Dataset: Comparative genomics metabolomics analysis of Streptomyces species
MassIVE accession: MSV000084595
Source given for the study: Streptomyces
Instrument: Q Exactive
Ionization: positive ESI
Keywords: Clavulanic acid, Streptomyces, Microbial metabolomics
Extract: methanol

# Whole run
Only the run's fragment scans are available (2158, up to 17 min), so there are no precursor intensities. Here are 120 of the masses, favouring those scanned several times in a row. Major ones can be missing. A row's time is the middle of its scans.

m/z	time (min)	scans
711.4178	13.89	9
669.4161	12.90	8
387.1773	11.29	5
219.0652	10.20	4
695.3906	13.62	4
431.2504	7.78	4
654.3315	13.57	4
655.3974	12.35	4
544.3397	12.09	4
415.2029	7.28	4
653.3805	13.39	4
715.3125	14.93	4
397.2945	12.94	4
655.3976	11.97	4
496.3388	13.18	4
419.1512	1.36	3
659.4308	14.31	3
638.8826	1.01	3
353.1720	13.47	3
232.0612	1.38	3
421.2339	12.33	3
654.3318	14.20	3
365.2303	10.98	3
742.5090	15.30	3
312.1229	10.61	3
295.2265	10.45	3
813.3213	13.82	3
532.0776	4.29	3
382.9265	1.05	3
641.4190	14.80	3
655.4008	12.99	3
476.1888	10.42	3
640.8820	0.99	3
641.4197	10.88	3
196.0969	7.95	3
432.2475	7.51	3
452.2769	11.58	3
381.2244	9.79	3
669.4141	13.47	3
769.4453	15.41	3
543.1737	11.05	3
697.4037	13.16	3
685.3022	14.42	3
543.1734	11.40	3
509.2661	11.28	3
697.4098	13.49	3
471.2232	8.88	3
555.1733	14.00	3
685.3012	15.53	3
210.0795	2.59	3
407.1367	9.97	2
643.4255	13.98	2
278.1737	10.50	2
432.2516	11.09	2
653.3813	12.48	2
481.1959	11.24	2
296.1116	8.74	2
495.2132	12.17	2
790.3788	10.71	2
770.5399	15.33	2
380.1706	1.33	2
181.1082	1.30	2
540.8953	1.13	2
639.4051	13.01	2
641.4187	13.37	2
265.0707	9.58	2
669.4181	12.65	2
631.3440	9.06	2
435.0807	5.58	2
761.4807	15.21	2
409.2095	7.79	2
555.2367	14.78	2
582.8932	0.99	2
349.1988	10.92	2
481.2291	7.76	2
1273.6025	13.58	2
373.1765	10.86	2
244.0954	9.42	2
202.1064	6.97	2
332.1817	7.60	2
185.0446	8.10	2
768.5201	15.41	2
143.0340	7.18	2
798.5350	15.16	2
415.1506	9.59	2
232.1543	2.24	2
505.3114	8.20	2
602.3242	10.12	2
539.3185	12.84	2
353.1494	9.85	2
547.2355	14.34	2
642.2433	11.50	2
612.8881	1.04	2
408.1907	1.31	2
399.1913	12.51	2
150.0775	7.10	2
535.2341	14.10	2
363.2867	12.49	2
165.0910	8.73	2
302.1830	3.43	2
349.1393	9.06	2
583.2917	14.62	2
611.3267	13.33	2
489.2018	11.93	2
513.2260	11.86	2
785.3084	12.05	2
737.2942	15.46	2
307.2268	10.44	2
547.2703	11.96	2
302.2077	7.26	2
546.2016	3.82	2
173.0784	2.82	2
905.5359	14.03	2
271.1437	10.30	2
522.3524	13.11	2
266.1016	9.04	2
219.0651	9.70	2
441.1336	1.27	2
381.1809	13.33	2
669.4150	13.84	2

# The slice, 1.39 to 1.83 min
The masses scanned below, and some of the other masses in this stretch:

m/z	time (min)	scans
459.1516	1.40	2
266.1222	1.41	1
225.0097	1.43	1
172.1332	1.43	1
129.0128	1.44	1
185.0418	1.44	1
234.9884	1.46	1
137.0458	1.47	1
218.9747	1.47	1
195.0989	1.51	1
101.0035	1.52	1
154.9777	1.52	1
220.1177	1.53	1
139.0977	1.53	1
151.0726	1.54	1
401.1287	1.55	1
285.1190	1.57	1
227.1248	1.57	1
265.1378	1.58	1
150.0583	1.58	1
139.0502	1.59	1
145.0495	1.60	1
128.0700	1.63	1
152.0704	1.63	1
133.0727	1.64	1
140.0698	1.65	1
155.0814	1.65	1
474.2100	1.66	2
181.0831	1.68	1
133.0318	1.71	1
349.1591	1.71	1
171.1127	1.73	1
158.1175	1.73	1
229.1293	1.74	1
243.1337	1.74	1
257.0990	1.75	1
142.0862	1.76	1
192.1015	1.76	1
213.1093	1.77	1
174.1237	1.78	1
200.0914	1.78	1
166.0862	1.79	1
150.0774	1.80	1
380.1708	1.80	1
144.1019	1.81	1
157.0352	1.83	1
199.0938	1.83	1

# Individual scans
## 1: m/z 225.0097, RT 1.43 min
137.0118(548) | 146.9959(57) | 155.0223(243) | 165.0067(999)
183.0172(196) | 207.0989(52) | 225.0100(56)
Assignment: Best ion formula, uncertain: C7H10KN2O2S+. Estimated probability 0.85.
Annotated peaks: 137.0118: C4H6KN2O+ loss of C3H4OS | 146.9959: C5H4KN2O+ loss of C2H6OS | 155.0223: C4H8KN2O2+ loss of C3H2S | 165.0067: C5H6KN2O2+ loss of C2H4S | 225.0100: C7H10KN2O2S+ precursor

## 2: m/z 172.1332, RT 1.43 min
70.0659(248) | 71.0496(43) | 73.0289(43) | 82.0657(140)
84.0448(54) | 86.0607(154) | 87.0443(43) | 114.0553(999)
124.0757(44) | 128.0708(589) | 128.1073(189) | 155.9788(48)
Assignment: Likely formula C9H17NO2 ([M+H]+, ion C9H18NO2+). Estimated probability 0.80.
Annotated peaks: 70.0659: C4H8N+ | 71.0496: C4H7O+ | 73.0289: C3H5O2+ loss of C6H13N | 82.0657: C5H8N+ loss of C4H10O2 | 84.0448: C4H6NO+ loss of C5H12O | 86.0607: C4H8NO+ loss of C5H10O | 87.0443: C4H7O2+ loss of C5H11N | 114.0553: C5H8NO2+ loss of C4H10 | 124.0757: C7H10NO+ | 128.0708: C6H10NO2+ loss of C3H8 | 128.1073: C7H14NO+ loss of C2H4O

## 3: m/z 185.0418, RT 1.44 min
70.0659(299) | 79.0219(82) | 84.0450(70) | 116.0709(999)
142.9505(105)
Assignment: Not annotated.

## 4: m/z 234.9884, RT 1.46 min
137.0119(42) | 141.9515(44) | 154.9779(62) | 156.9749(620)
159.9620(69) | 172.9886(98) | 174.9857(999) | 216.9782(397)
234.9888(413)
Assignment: Ranked ion formulas (unconfirmed): C5H8NaO7S+, score 0.16. Precursor loses H2O to 216.9782.

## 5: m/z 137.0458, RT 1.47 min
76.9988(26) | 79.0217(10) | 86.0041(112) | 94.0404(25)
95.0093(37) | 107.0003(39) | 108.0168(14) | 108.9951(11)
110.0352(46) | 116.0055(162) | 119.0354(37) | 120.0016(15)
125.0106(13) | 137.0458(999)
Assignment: Likely formula C5H4N4O ([M+H]+, ion C5H5N4O+).

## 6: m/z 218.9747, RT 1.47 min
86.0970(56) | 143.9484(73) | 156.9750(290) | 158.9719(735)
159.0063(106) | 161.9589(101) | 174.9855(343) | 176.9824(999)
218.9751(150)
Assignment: Reads as inorganic or metal-containing ion. Estimated probability 0.80.

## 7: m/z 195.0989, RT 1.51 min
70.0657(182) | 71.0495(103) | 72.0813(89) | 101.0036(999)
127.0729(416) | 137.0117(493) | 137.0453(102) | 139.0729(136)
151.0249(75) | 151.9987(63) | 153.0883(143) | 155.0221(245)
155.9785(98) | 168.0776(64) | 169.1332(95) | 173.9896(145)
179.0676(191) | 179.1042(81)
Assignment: Best ion formula, uncertain: C7H11N6O+. Another ion of the same compound would help confirm this. Much of the strong signal is not assigned to this ion.

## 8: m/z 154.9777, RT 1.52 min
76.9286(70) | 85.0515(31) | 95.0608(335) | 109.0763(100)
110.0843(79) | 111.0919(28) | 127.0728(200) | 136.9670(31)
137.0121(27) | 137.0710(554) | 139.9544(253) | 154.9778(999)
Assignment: Not annotated.

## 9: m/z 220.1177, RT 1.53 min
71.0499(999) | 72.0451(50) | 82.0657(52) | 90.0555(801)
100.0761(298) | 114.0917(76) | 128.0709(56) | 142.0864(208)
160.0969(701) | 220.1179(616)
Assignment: Likely formula C9H17NO5 ([M+H]+, ion C9H18NO5+). Estimated probability 0.96.
Chance of each structure for C9H17NO5 [M+H]+: pantothenic acid, CC(C)(CO)C(O)C(=O)NCCC(=O)O, p=27% | other, p=73%
Annotated peaks: 71.0499: C4H7O+ | 72.0451: C3H6NO+ | 82.0657: C5H8N+ | 90.0555: C3H8NO2+ | 100.0761: C5H10NO+ | 114.0917: C6H12NO+ | 128.0709: C6H10NO2+ loss of C3H8O3 | 142.0864: C7H12NO2+ loss of C2H6O3 | 160.0969: C7H14NO3+ loss of C2H4O2 | 220.1179: C9H18NO5+ precursor

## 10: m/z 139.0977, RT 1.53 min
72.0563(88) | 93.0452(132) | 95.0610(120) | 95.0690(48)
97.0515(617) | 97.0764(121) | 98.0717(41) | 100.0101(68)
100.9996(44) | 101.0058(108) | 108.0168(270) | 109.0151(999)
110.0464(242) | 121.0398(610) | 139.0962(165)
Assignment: Likely formula C6H10N4 ([M+H]+, ion C6H11N4+).

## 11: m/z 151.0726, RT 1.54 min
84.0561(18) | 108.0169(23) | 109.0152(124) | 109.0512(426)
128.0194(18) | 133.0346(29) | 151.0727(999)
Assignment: Likely formula C5H6N6 ([M+H]+, ion C5H7N6+). Estimated probability 0.80.
Chance of each structure for C5H6N6 [M+H]+: imidazo[1,2-a][1,3,5]triazine-2,4-diamine, Nc1nc(N)n2ccnc2n1, p=18% | other, p=82%
Annotated peaks: 84.0561: C3H6N3+ loss of C2HN3 | 109.0512: C4H5N4+ loss of CH2N2 | 151.0727: C5H7N6+ precursor

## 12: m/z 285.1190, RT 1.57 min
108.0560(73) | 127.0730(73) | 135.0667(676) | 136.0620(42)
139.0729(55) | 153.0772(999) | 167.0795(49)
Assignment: Likely formula C11H16N4O5 ([M+H]+, ion C11H17N4O5+). Estimated probability 0.76.
Chance of each structure: coformycin, OCC1OC(n2cnc3c2NC=NCC3O)C(O)C1O as [M+H]+, p=36% | OCC1OC(n2cnc3c2NC=NC(O)C3)C(O)C1O as [M+H]+, p=4% | coformycin, OCC1OC([n+]2c[nH]c3c2NC=NCC3O)C(O)C1O as [M]+, p=3% | other, p=57%
Annotated peaks: 108.0560: C5H6N3+ | 135.0667: C6H7N4+ | 153.0772: C6H9N4O+

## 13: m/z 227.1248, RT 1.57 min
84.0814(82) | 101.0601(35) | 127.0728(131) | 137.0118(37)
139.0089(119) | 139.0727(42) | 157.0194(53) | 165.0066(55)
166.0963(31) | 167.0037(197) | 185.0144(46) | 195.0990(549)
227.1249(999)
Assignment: Precursor loses CH4O to 195.0990. Small ions: 101.0601 C5H9O2+.

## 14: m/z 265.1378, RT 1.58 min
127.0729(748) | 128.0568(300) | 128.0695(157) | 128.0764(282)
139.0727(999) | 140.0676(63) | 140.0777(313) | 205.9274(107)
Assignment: [M+H]+ of C7H12N12; best candidate, uncertain: Nc1nc(N)nc(NCNc2nc(N)nc(N)n2)n1. Estimated probability 0.64.
Chance of each structure for C7H12N12 [M+H]+: Nc1nc(N)nc(NCNc2nc(N)nc(N)n2)n1, p=64% | other, p=36%

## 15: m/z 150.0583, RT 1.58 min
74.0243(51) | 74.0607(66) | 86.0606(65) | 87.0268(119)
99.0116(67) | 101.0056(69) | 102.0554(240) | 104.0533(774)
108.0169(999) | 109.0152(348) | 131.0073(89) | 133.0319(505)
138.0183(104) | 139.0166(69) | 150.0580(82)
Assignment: Ion formula C5H12NO2S+; adduct and structure open. Estimated probability 1.00. Likely class: Carboxylic acids and derivatives.
Annotated peaks: 74.0243: C2H4NO2+ loss of C3H8S | 74.0607: C3H8NO+ loss of C2H4OS | 86.0606: C4H8NO+ loss of CH4OS | 87.0268: C4H7S+ loss of CH5NO2 | 101.0056: C4H5OS+ | 102.0554: C4H8NO2+ loss of CH4S | 104.0533: C4H10NS+ loss of CH2O2 | 133.0319: C5H9O2S+ loss of NH3 | 150.0580: C5H12NO2S+ precursor

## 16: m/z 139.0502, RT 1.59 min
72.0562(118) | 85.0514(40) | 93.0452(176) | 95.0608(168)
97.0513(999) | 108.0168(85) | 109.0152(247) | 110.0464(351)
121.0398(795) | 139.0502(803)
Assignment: Ion formula C6H7N2O2+; adduct and structure open.

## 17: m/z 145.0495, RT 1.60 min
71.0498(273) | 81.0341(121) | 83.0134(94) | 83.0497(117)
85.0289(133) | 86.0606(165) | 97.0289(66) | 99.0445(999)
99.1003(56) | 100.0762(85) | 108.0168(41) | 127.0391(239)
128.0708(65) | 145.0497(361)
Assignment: Ion formula C6H9O4+; adduct and structure open. Estimated probability 1.00.
Annotated peaks: 71.0498: C4H7O+ loss of C2H2O3 | 81.0341: C5H5O+ loss of CH2O2 + H2O | 83.0134: C4H3O2+ loss of C2H6O2 | 83.0497: C5H7O+ loss of CH2O3 | 85.0289: C4H5O2+ loss of C2H4O2 | 97.0289: C5H5O2+ loss of CH4O2 | 99.0445: C5H7O2+ loss of CH2O2 | 127.0391: C6H7O3+ loss of H2O | 145.0497: C6H9O4+ precursor

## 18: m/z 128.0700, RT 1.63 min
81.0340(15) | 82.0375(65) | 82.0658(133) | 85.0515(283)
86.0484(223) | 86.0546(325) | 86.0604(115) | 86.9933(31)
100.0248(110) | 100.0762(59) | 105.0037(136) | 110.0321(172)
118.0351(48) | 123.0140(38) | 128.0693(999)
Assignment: Precursor loses CO to 100.0762, C2H2O to 86.0604, CH2O2 to 82.0658. Small ions: 100.0762 C5H10NO+, 86.0604 C4H8NO+, 82.0658 C5H8N+.

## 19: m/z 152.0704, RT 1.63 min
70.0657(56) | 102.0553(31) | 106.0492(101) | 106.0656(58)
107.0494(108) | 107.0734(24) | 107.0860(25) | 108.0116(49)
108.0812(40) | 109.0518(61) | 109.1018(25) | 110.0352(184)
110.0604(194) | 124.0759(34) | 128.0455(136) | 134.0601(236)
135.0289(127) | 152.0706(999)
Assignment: Likely formula C8H9NO2 ([M+H]+, ion C8H10NO2+). Estimated probability 0.86.
Annotated peaks: 70.0657: C4H8N+ loss of C4H2O2 | 102.0553: C4H8NO2+ loss of C4H2 | 106.0656: C7H8N+ loss of CH2O2 | 107.0494: C7H7O+ loss of CH3NO | 108.0812: C7H10N+ loss of CO2 | 109.0518: C6H7NO+• | 110.0604: C6H8NO+ loss of C2H2O | 124.0759: C7H10NO+ loss of CO | 134.0601: C8H8NO+ loss of H2O | 152.0706: C8H10NO2+ precursor

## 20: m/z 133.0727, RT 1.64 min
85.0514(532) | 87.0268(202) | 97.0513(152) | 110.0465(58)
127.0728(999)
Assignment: Precursor loses 2 H2O to 97.0513.

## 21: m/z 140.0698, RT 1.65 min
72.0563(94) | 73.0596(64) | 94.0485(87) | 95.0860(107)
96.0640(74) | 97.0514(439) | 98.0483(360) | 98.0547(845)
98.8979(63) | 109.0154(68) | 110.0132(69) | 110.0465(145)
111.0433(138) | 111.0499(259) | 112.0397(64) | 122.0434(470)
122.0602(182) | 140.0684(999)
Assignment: Precursor loses H2O to 122.0602. Small ions: 122.0602 C7H8NO+, 112.0397 C5H6NO2+, 97.0514 C3H5N4+.

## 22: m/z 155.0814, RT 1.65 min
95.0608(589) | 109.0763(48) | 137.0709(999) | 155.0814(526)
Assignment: Likely formula C7H10N2O2 ([M+H]+, ion C7H11N2O2+). Estimated probability 1.00.
Annotated peaks: 95.0608: C5H7N2+ loss of C2H4O2 | 109.0763: C6H9N2+ loss of CH2O2 | 137.0709: C7H9N2O+ loss of H2O | 155.0814: C7H11N2O2+ precursor

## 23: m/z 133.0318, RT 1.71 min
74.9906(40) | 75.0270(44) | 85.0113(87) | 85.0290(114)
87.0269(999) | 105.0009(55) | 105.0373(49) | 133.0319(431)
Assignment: Ion formula C5H9O2S+; adduct and structure open. Estimated probability 1.00.
Annotated peaks: 74.9906: C2H3OS+ loss of C3H6O | 75.0270: C3H7S+ loss of C2H2O2 | 85.0113: C4H5S+ loss of CH4O2 | 85.0290: C4H5O2+ loss of CH4S | 87.0269: C4H7S+ loss of CH2O2 | 105.0009: C3H5O2S+ loss of C2H4 | 105.0373: C4H9OS+ loss of CO | 133.0319: C5H9O2S+ precursor

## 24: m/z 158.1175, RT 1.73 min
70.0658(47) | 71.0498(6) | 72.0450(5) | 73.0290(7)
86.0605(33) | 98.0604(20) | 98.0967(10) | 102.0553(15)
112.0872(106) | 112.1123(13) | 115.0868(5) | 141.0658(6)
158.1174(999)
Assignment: Likely formula C8H15NO2 ([M+H]+, ion C8H16NO2+). Estimated probability 0.91.
Annotated peaks: 70.0658: C4H8N+ loss of C4H8O2 | 71.0498: C4H7O+ loss of C4H9NO | 72.0450: C3H6NO+ loss of C5H10O | 73.0290: C3H5O2+ loss of C5H11N | 86.0605: C4H8NO+ loss of C4H8O | 98.0604: C5H8NO+ loss of C3H8O | 98.0967: C6H12N+ loss of C2H4O2 | 102.0553: C4H8NO2+ loss of C4H8 | 112.1123: C7H14N+ loss of CH2O2 | 158.1174: C8H16NO2+ precursor

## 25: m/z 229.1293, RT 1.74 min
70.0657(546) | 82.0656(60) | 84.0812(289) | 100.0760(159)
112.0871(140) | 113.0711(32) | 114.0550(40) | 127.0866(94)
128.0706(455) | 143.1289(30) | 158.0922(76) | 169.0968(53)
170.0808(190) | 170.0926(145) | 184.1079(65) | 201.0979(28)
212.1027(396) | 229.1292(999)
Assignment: Likely formula C9H16N4O3 ([M+H]+, ion C9H17N4O3+). Estimated probability 0.77. Likely class: Carboxylic acids and derivatives.
Annotated peaks: 70.0657: C4H8N+ | 82.0656: C5H8N+ | 84.0812: C5H10N+ | 100.0760: C5H10NO+ | 112.0871: C5H10N3+ | 113.0711: C5H9N2O+ | 114.0550: C5H8NO2+ | 127.0866: C6H11N2O+ | 128.0706: C6H10NO2+ | 143.1289: C6H15N4+ loss of C3H2O3 | 158.0922: C6H12N3O2+ loss of C3H5NO | 169.0968: C8H13N2O2+ loss of CH4N2O | 170.0808: C8H12NO3+ loss of CH5N3 | 170.0926: C7H12N3O2+ loss of C2H5NO | 184.1079: C8H14N3O2+ loss of CH3NO | 201.0979: C7H13N4O3+ loss of C2H4 | 212.1027: C9H14N3O3+ loss of NH3 | 229.1292: C9H17N4O3+ precursor

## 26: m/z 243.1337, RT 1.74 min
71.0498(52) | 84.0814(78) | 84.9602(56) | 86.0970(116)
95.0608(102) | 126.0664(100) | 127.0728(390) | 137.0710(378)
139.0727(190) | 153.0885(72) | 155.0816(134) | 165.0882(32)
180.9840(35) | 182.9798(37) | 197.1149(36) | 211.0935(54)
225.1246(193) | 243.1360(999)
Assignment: Ion formula C11H19N2O4+; adduct and structure open. Estimated probability 0.99.
Annotated peaks: 71.0498: C4H7O+ | 84.0814: C5H10N+ | 86.0970: C5H12N+ | 95.0608: C5H7N2+ | 137.0710: C7H9N2O+ | 155.0816: C7H11N2O2+ loss of C4H8O2 | 165.0882: C5H13N2O4+ loss of C6H6 | 225.1246: C11H17N2O3+ loss of H2O | 243.1360: C11H19N2O4+ precursor

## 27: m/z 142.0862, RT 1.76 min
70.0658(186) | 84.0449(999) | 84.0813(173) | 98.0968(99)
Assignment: Ion formula C7H12NO2+; adduct and structure open. May be an in-source fragment. Estimated probability 1.00.
Annotated peaks: 70.0658: C4H8N+ loss of C3H4O2 | 84.0449: C4H6NO+ loss of C3H6O | 84.0813: C5H10N+ loss of C2H2O2 | 98.0968: C6H12N+ loss of CO2

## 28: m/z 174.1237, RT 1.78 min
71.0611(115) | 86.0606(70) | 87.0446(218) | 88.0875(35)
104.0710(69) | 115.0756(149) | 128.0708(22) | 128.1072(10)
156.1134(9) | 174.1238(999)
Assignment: Likely formula C7H15N3O2 ([M+H]+, ion C7H16N3O2+). Estimated probability 0.95. Likely class: Carboxylic acids and derivatives.
Chance of each structure for C7H15N3O2 [M+H]+: CN=C(NC)NCCCC(=O)O (in silico), p=16% | other, p=84%
Annotated peaks: 71.0611: C3H7N2+ | 86.0606: C4H8NO+ loss of C3H8N2O | 87.0446: C4H7O2+ loss of C3H9N3 | 88.0875: C3H10N3+ loss of C4H6O2 | 104.0710: C4H10NO2+ loss of C3H6N2 | 115.0756: C6H11O2+ loss of CH5N3 | 128.0708: C6H10NO2+ loss of CH6N2 | 156.1134: C7H14N3O+ loss of H2O | 174.1238: C7H16N3O2+ precursor

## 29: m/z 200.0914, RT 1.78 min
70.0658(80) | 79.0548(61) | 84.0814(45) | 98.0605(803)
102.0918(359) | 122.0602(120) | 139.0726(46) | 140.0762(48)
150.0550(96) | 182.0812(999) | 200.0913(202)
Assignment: Ion formula C9H14NO4+; adduct and structure open. Estimated probability 0.99.
Annotated peaks: 70.0658: C4H8N+ | 79.0548: C6H7+ | 84.0814: C5H10N+ | 98.0605: C5H8NO+ | 102.0918: C5H12NO+ loss of C4H2O3 | 122.0602: C7H8NO+ loss of C2H6O3 | 150.0550: C8H8NO2+ | 182.0812: C9H12NO3+ loss of H2O | 200.0913: C9H14NO4+ precursor

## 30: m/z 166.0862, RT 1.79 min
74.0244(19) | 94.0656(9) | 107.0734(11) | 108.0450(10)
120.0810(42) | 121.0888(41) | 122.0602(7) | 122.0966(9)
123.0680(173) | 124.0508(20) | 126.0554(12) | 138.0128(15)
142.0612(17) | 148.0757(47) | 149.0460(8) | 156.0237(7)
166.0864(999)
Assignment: Likely formula C9H11NO2 ([M+H]+, ion C9H12NO2+). Estimated probability 0.81.
Annotated peaks: 74.0244: C2H4NO2+ loss of C7H8 | 94.0656: C6H8N+ loss of C3H4O2 | 108.0450: C6H6NO+ loss of C3H6O | 120.0810: C8H10N+ loss of CH2O2 | 121.0888: C8H11N+• | 122.0602: C7H8NO+ loss of C2H4O | 122.0966: C8H12N+ loss of CO2 | 123.0680: C7H9NO+• | 126.0554: C6H8NO2+ loss of C3H4 | 148.0757: C9H10NO+ loss of H2O | 166.0864: C9H12NO2+ precursor

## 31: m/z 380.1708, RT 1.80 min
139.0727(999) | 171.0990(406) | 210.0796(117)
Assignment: Best formula C15H22ClN9O as [M+H]+; not identified further.
Annotated peaks: 210.0796: C10H13ClN3+

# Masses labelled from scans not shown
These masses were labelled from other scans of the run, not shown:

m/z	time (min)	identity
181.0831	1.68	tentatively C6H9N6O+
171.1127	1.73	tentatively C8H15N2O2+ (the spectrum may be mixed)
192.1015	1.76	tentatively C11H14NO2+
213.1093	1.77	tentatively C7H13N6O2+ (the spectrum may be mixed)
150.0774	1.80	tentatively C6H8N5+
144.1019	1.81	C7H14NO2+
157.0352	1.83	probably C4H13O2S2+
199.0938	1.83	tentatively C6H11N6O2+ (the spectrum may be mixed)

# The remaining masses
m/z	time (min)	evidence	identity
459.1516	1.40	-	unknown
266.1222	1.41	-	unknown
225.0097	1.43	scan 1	tentatively C7H10KN2O2S+
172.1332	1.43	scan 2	probably C9H17NO2 [M+H]+
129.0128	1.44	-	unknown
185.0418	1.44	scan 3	unknown
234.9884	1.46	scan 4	unknown
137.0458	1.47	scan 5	probably C5H4N4O [M+H]+
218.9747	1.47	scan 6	probably an inorganic or metal-containing ion
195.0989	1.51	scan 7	tentatively C7H11N6O+ (the spectrum may be mixed)
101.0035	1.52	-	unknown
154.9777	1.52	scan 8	unknown
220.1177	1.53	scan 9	probably C9H17NO5 [M+H]+
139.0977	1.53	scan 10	probably C6H10N4 [M+H]+
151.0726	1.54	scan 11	probably C5H6N6 [M+H]+
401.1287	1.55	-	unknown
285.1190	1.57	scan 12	probably C11H16N4O5 [M+H]+
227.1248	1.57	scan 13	unknown
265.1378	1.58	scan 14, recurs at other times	tentatively Nc1nc(N)nc(NCNc2nc(N)nc(N)n2)n1, C7H12N12 [M+H]+, usually a lab contaminant (perhaps background, or a peak's tail)
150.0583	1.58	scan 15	C5H12NO2S+
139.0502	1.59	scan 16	probably C6H7N2O2+
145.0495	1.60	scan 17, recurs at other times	C6H9O4+ (perhaps background, or a peak's tail)
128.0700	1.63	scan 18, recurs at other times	unknown (perhaps background, or a peak's tail)
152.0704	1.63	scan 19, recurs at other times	probably C8H9NO2 [M+H]+ (perhaps background, or a peak's tail)
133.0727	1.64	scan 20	unknown
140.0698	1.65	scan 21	unknown
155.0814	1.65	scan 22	probably C7H10N2O2 [M+H]+
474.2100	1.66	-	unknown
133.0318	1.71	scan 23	C5H9O2S+
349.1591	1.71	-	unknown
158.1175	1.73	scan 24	probably C8H15NO2 [M+H]+
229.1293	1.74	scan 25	probably C9H16N4O3 [M+H]+
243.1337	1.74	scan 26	C11H19N2O4+
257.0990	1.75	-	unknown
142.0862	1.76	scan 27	C7H12NO2+
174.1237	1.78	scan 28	probably C7H15N3O2 [M+H]+
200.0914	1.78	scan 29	C9H14NO4+
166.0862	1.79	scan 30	probably C9H11NO2 [M+H]+
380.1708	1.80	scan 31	probably C15H22ClN9O [M+H]+